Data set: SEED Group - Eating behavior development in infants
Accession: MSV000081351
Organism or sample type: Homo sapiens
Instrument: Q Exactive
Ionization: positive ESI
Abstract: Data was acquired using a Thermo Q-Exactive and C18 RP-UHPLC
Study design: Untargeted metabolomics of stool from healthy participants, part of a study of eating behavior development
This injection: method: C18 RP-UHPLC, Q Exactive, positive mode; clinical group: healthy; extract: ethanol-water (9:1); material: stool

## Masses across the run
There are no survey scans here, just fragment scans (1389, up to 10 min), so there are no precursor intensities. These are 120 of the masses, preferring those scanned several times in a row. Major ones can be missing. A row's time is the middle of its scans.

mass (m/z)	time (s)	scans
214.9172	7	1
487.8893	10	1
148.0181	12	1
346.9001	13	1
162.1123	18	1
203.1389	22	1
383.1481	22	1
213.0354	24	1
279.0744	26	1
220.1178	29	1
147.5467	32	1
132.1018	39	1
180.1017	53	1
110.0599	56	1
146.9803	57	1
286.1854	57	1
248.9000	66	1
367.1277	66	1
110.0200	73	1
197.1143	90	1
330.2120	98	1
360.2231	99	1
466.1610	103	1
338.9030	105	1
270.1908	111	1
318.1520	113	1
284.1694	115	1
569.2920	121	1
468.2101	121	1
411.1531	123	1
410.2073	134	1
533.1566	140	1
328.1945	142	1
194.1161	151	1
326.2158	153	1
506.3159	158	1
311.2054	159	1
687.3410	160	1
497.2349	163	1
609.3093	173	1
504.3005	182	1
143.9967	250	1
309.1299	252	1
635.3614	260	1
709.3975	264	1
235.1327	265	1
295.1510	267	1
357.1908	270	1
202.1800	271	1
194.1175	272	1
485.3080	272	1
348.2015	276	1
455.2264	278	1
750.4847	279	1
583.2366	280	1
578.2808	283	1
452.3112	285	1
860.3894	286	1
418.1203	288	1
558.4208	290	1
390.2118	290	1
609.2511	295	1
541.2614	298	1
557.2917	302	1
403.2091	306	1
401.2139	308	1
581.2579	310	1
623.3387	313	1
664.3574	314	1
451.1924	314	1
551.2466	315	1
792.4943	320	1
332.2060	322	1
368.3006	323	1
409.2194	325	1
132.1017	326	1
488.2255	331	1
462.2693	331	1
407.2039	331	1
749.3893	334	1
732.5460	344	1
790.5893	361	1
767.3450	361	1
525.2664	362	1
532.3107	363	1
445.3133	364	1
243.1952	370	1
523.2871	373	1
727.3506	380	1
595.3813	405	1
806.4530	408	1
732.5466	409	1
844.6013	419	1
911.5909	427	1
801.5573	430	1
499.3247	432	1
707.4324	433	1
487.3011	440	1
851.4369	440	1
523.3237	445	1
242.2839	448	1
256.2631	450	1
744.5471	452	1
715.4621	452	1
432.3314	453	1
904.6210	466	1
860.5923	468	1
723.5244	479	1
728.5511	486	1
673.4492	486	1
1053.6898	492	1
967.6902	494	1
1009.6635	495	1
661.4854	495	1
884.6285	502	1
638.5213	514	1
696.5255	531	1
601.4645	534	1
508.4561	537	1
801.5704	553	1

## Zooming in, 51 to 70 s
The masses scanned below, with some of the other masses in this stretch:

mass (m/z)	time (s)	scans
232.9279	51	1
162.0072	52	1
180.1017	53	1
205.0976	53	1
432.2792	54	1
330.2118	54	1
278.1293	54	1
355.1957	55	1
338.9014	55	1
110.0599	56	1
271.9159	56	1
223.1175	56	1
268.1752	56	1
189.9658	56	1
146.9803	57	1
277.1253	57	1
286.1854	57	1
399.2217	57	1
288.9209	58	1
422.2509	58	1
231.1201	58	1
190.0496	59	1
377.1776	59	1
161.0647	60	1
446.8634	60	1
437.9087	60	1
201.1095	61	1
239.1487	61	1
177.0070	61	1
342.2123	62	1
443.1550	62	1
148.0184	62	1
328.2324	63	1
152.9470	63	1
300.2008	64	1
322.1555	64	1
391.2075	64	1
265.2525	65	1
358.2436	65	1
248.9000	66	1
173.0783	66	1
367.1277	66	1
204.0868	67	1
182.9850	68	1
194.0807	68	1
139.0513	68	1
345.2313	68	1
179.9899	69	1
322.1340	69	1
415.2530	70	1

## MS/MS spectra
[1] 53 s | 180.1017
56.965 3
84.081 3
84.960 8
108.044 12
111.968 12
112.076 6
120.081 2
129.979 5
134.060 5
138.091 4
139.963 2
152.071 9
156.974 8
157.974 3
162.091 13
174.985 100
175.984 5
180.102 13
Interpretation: C10H14NO2+; most likely C10H13NO2 as [M+H]+. No structure assigned. Some main peaks are unassigned, so the spectrum may be mixed.

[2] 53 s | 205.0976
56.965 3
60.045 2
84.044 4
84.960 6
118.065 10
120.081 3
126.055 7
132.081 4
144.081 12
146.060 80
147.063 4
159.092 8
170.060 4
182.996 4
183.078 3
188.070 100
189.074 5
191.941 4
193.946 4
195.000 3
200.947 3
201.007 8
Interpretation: [M+H]+ of C11H12N2O2. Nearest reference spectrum Tryptophan, NC(Cc1c[nH]c2ccccc12)C(=O)O; the fit is partial, so an isomer is as likely. Alternative with the same formula: O=C(O)CNCc1c[nH]c2ccccc12. Compound class: Organoheterocyclic compounds > Indoles and derivatives.
Fragment ions: 118.065 C8H8N+ loss of C3H5NO2 | 132.081 C9H10N+ loss of C2H3NO2 | 144.081 C10H10N+ loss of CH3NO2 | 146.060 C9H8NO+ loss of C2H5NO | 159.092 C10H11N2+ loss of CH2O2 | 170.060 C11H8NO+ loss of H2O + NH3 | 188.070 C11H10NO2+ loss of NH3

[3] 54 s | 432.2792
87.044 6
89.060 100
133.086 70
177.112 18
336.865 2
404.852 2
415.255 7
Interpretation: Likely Nonaethylene glycol, OCCOCCOCCOCCOCCOCCOCCOCCOCCO (C18H38O10, [M+NH4]+). Class: Organooxygen compounds.
Chance of each structure for C18H38O10 [M+NH4]+: 88% Nonaethylene glycol, OCCOCCOCCOCCOCCOCCOCCOCCOCCO | 12% none of these
Fragment ions: 87.044 C4H7O2+ | 89.060 C4H9O2+ (piece *CCOCCO) | 415.255 C18H39O10+ loss of NH3

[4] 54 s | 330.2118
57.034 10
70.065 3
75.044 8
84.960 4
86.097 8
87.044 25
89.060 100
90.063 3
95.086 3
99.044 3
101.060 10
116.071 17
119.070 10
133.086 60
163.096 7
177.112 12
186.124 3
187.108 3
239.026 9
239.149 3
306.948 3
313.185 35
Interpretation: C13H32NO8+; most likely C13H28O8 as [M+NH4]+. No structure assigned.
Chance of each structure for C13H28O8 [M+NH4]+: 37% OCCOCCOCCOCCOCCOCC(O)CO | 63% none of these
Fragment ions: 57.034 C3H5O+ | 75.044 C3H7O2+ | 87.044 C4H7O2+ | 89.060 C4H9O2+ | 101.060 C5H9O2+ | 119.070 C5H11O3+ | 163.096 C7H15O4+ | 313.185 C13H29O8+ loss of NH3

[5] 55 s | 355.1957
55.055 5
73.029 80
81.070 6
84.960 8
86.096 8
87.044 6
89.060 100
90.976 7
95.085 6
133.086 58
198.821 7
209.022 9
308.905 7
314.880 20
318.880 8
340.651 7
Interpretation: C15H31O9+; most likely C15H30O9 as [M+H]+. No structure assigned.
Chance of each structure for C15H30O9 [M+H]+: 27% O=C(O)CCOCCOCCOCCOCCOCCOCCO | 12% O=COCCOCCOCCOCCOCCOCCOCCO (in silico) | 61% none of these
Fragment ions: 55.055 C4H7+ | 73.029 C3H5O2+ | 81.070 C6H9+ | 87.044 C4H7O2+ | 89.060 C4H9O2+ | 95.085 C7H11+

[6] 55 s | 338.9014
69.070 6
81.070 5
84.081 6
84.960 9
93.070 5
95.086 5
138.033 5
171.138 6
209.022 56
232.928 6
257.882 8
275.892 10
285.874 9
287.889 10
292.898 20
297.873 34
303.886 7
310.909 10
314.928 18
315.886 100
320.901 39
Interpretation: Likely inorganic or metal-containing ion.

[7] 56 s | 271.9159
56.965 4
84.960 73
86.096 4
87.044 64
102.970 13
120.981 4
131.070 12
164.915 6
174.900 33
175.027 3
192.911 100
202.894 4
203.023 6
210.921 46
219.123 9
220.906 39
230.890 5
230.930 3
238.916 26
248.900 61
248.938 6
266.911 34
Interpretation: Likely inorganic or metal-containing ion.

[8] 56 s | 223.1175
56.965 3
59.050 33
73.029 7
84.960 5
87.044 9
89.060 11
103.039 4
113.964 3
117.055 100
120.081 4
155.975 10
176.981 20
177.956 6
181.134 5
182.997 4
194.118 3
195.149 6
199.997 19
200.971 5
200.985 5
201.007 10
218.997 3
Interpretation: C9H19O6+; most likely C9H18O6 as [M+H]+. No structure assigned.
Chance of each structure for C9H18O6 [M+H]+: 8% methyl 2-[2-[2-(2-hydroxyethoxy)ethoxy]ethoxy]acetate, COC(=O)COCCOCCOCCO | 6% 2-[2-(2-hydroxyethoxy)ethoxy]ethyl 2-methoxyacetate, COCC(=O)OCCOCCOCCO | 86% none of these
Fragment ions: 59.050 C3H7O+ | 73.029 C3H5O2+ | 87.044 C4H7O2+ | 89.060 C4H9O2+ | 117.055 C5H9O3+

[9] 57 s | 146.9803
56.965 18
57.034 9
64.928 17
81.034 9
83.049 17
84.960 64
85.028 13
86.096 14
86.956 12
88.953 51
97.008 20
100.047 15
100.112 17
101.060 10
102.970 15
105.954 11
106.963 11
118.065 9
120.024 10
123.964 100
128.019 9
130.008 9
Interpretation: Not annotated.

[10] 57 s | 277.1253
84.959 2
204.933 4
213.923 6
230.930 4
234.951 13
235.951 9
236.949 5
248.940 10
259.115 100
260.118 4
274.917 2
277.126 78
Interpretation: Best ion formula, uncertain: C10H22NaO7+. This ion alone may not settle the call.
Fragment ions: 259.115 C10H20NaO6+ loss of H2O | 277.126 C10H22NaO7+ (precursor)

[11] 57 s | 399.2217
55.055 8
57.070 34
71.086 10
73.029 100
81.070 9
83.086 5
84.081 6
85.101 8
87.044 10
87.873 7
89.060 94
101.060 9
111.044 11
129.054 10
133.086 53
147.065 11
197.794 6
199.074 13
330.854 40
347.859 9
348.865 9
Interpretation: Best ion formula, uncertain: C17H35O10+.
Chance of each structure for C17H34O10 [M+H]+: 36% O=C(O)CCOCCOCCOCCOCCOCCOCCOCCO | 64% none of these
Fragment ions: 55.055 C4H7+ | 57.070 C4H9+ | 71.086 C5H11+ | 73.029 C3H5O2+ | 81.070 C6H9+ | 83.086 C6H11+ | 85.101 C6H13+ | 87.044 C4H7O2+ | 89.060 C4H9O2+ | 101.060 C5H9O2+ | 111.044 C6H7O2+ | 129.054 C6H9O3+ | 147.065 C6H11O4+

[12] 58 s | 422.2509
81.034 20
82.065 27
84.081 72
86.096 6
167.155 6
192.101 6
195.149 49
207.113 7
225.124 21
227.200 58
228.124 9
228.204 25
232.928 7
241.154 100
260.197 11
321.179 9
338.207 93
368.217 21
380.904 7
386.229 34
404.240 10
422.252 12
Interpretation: C18H36N3O8+; most likely C18H35N3O8 as [M+H]+. No structure assigned. Class: Carboxylic acids and derivatives.
Fragment ions: 81.034 C5H5O+ | 82.065 C5H8N+ | 84.081 C5H10N+ | 86.096 C5H12N+ | 167.155 C10H19N2+ | 192.101 C11H14NO2+ | 195.149 C11H19N2O+ | 207.113 C11H15N2O2+ | 225.124 C11H17N2O3+ | 227.200 C14H27O2+ | 228.124 C11H18NO4+ | 241.154 C12H21N2O3+ | 260.197 C12H26N3O3+ | 321.179 C17H25N2O4+ | 338.207 C17H28N3O4+ | 368.217 C18H30N3O5+ loss of 3 H2O | 386.229 C18H32N3O6+ loss of 2 H2O | 404.240 C18H34N3O7+ loss of H2O | 422.252 C18H36N3O8+ (precursor)

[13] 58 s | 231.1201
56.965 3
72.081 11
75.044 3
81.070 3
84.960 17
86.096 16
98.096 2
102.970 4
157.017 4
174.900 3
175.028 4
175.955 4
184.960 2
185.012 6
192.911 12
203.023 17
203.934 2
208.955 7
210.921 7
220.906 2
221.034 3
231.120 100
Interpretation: Low-mass fragments fit 98.096 C6H12N+, 86.096 C5H12N+, 81.070 C6H9+, 75.044 C3H7O2+, 72.081 C4H10N+. Possible markers: 86.096 (leucine or isoleucine immonium).

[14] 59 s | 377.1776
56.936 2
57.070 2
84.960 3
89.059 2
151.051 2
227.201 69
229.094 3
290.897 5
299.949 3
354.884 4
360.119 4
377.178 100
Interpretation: Appears at about the same time as scan 5, and the two masses fit one molecule, C15H30O9, as [M+H]+ there and [M+Na]+ here. The ion is then C15H30NaO9+.

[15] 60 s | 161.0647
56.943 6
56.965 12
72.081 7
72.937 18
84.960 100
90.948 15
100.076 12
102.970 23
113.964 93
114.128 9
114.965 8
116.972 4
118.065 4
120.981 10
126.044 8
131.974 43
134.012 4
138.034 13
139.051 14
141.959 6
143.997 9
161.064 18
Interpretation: Unassigned.

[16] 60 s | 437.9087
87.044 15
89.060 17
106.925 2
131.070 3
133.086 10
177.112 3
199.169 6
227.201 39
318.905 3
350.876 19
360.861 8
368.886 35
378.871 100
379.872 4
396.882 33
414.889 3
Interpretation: Likely inorganic or metal-containing ion.

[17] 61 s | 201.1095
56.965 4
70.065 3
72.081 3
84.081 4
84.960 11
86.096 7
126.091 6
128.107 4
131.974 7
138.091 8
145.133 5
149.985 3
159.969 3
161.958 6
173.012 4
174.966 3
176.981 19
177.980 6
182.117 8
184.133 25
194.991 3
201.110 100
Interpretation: Low-mass fragments fit 128.107 C7H14NO+, 126.091 C7H12NO+, 84.081 C5H10N+, 72.081 C4H10N+, 70.065 C4H8N+. Possible markers: 84.081 (lysine or pipecolate immonium).

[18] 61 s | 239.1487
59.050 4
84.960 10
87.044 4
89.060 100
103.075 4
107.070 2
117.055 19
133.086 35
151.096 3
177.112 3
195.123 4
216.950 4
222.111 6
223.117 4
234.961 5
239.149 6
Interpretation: Ion formula C10H23O6+; adduct and structure open. Class: Organooxygen compounds.
Fragment ions: 59.050 C3H7O+ | 89.060 C4H9O2+ | 117.055 C5H9O3+ | 223.117 C9H19O6+ loss of CH4 | 239.149 C10H23O6+ (precursor)

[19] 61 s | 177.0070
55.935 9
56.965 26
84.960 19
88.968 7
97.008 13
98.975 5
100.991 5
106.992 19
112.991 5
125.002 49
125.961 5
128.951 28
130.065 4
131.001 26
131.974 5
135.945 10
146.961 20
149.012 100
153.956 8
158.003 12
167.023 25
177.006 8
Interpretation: Probably not a sample metabolite as such: calcium adduct ion, CaC4H9O5+.

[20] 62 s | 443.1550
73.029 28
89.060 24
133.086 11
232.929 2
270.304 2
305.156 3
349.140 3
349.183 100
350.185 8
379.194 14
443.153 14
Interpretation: Best ion formula, uncertain: C19H24N4NaO7+. This ion alone may not settle the call. Some main peaks are unassigned, so the spectrum may be mixed.

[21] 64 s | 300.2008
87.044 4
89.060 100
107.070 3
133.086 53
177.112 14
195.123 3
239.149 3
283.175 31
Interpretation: Hexaethylene glycol, OCCOCCOCCOCCOCCOCCO; C12H26O7, [M+NH4]+. No standard was run. Class: Organooxygen compounds.
Chance of each structure for C12H26O7 [M+NH4]+: 95% Hexaethylene glycol, OCCOCCOCCOCCOCCOCCO | 5% none of these
Fragment ions: 87.044 C4H7O2+ | 89.060 C4H9O2+ (piece *CCOCCO) | 283.175 C12H27O7+ loss of NH3

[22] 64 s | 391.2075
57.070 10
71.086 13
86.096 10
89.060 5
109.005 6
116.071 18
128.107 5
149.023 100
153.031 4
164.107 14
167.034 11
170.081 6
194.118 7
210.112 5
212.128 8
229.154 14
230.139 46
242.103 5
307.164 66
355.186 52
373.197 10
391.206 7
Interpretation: C17H31N2O8+; most likely C17H30N2O8 as [M+H]+. No structure assigned. A better scan would help confirm this.
Chance of each structure for C17H30N2O8 [M+H]+: 13% CC(C)CC(NCC(=O)C(O)C(O)C(O)CO)C(=O)N1CCCC1C(=O)O (in silico) | 87% none of these
Fragment ions: 57.070 C4H9+ | 71.086 C5H11+ | 86.096 C5H12N+ | 89.060 C4H9O2+ | 116.071 C5H10NO2+ | 128.107 C7H14NO+ | 149.023 C8H5O3+ | 164.107 C10H14NO+ | 167.034 C8H7O4+ | 170.081 C8H12NO3+ | 194.118 C11H16NO2+ | 210.112 C11H16NO3+ | 212.128 C11H18NO3+ | 229.154 C11H21N2O3+ | 230.139 C11H20NO4+ | 242.103 C11H16NO5+ | 307.164 C16H23N2O4+ | 355.186 C17H27N2O6+ loss of 2 H2O | 373.197 C17H29N2O7+ loss of H2O | 391.206 C17H31N2O8+ (precursor)

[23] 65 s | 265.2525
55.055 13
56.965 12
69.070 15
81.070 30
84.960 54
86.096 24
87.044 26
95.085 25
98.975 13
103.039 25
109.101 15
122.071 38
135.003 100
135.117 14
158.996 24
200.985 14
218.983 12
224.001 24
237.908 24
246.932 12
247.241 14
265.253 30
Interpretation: Mass differences fit H2O to 247.241. Low-mass fragments fit 135.117 C10H15+, 109.101 C8H13+, 95.085 C7H11+, 81.070 C6H9+, 69.070 C5H9+, 55.055 C4H7+.

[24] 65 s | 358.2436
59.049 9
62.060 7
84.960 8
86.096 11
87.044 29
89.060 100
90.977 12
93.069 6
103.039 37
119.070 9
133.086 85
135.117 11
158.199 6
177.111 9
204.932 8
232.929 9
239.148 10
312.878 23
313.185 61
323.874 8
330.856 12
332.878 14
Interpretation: C15H36NO8+; most likely C15H32O8 as [M+NH4]+. No structure assigned. A better scan would help confirm this.
Fragment ions: 59.049 C3H7O+ | 87.044 C4H7O2+ | 89.060 C4H9O2+ | 93.069 C7H9+ | 103.039 C4H7O3+ | 119.070 C5H11O3+ | 135.117 C10H15+ | 239.148 C10H23O6+ | 313.185 C13H29O8+ loss of C2H7N

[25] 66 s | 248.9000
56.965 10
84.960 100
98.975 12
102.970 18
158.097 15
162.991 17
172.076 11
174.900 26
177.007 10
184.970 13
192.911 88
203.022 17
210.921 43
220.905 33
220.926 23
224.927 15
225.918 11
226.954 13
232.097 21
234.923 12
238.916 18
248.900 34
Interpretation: Likely inorganic or metal-containing ion.

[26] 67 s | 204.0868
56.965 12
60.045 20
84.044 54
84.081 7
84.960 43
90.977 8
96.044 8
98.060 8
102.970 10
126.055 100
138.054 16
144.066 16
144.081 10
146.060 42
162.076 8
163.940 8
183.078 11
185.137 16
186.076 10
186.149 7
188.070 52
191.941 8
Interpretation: Ion formula C8H14NO5+; adduct and structure open.
Fragment ions: 60.045 C2H6NO+ | 84.044 C4H6NO+ | 84.081 C5H10N+ | 96.044 C5H6NO+ | 98.060 C5H8NO+ | 126.055 C6H8NO2+ loss of C2H6O3 | 138.054 C7H8NO2+ | 144.066 C6H10NO3+ loss of C2H4O2 | 162.076 C6H12NO4+ loss of C2H2O | 186.076 C8H12NO4+ loss of H2O

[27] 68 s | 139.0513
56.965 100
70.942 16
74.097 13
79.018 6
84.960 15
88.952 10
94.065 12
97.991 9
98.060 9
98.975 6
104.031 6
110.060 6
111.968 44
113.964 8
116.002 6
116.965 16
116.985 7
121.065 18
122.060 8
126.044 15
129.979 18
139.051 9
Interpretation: Low-mass fragments fit 79.018 C5H3O+.

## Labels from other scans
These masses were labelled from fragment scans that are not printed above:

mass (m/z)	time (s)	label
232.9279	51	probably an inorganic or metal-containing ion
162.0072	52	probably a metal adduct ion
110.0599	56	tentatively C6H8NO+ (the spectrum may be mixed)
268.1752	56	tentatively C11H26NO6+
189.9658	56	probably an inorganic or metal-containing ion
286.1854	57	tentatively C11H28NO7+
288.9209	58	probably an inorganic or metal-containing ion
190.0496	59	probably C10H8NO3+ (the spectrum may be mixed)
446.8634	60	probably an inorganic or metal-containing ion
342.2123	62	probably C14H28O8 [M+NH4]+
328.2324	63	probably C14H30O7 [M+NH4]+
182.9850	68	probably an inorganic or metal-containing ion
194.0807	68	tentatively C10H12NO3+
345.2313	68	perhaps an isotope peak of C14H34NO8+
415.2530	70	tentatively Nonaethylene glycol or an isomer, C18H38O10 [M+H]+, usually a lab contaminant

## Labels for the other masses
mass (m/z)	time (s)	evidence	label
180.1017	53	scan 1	probably C10H13NO2 [M+H]+ (the spectrum may be mixed)
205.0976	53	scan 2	tentatively Tryptophan or an isomer, C11H12N2O2 [M+H]+
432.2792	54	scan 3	likely Nonaethylene glycol, C18H38O10 [M+NH4]+, usually a lab contaminant
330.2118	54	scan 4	probably C13H28O8 [M+NH4]+
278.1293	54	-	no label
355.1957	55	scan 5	probably C15H30O9 [M+H]+
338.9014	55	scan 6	probably an inorganic or metal-containing ion
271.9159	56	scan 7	probably an inorganic or metal-containing ion
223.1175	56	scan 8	probably C9H18O6 [M+H]+
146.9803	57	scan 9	no label
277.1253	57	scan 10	tentatively C10H22NaO7+
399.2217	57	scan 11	tentatively C17H35O10+
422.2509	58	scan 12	probably C18H35N3O8 [M+H]+
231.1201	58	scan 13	no label
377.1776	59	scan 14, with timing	probably [M+Na]+ of the molecule that gives 355.1957 (C15H30O9)
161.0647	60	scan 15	no label
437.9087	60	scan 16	probably an inorganic or metal-containing ion
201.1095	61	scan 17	no label
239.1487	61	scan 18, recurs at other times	C10H23O6+ (perhaps background, or a peak's tail)
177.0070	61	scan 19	probably a calcium adduct ion
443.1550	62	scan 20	tentatively C19H24N4NaO7+ (the spectrum may be mixed)
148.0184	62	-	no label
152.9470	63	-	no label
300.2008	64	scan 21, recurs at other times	Hexaethylene glycol, C12H26O7 [M+NH4]+, usually a lab contaminant (perhaps background, or a peak's tail)
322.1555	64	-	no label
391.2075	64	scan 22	probably C17H30N2O8 [M+H]+
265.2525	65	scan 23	no label
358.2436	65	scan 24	probably C15H32O8 [M+NH4]+
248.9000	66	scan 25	probably an inorganic or metal-containing ion
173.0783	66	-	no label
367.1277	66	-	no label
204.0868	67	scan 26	C8H14NO5+
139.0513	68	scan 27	no label
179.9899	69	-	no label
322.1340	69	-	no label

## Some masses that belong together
- At 55 s, 2 masses probably come from one molecule, C15H30O9: 355.1957 [M+H]+ and 377.1776 [M+Na]+.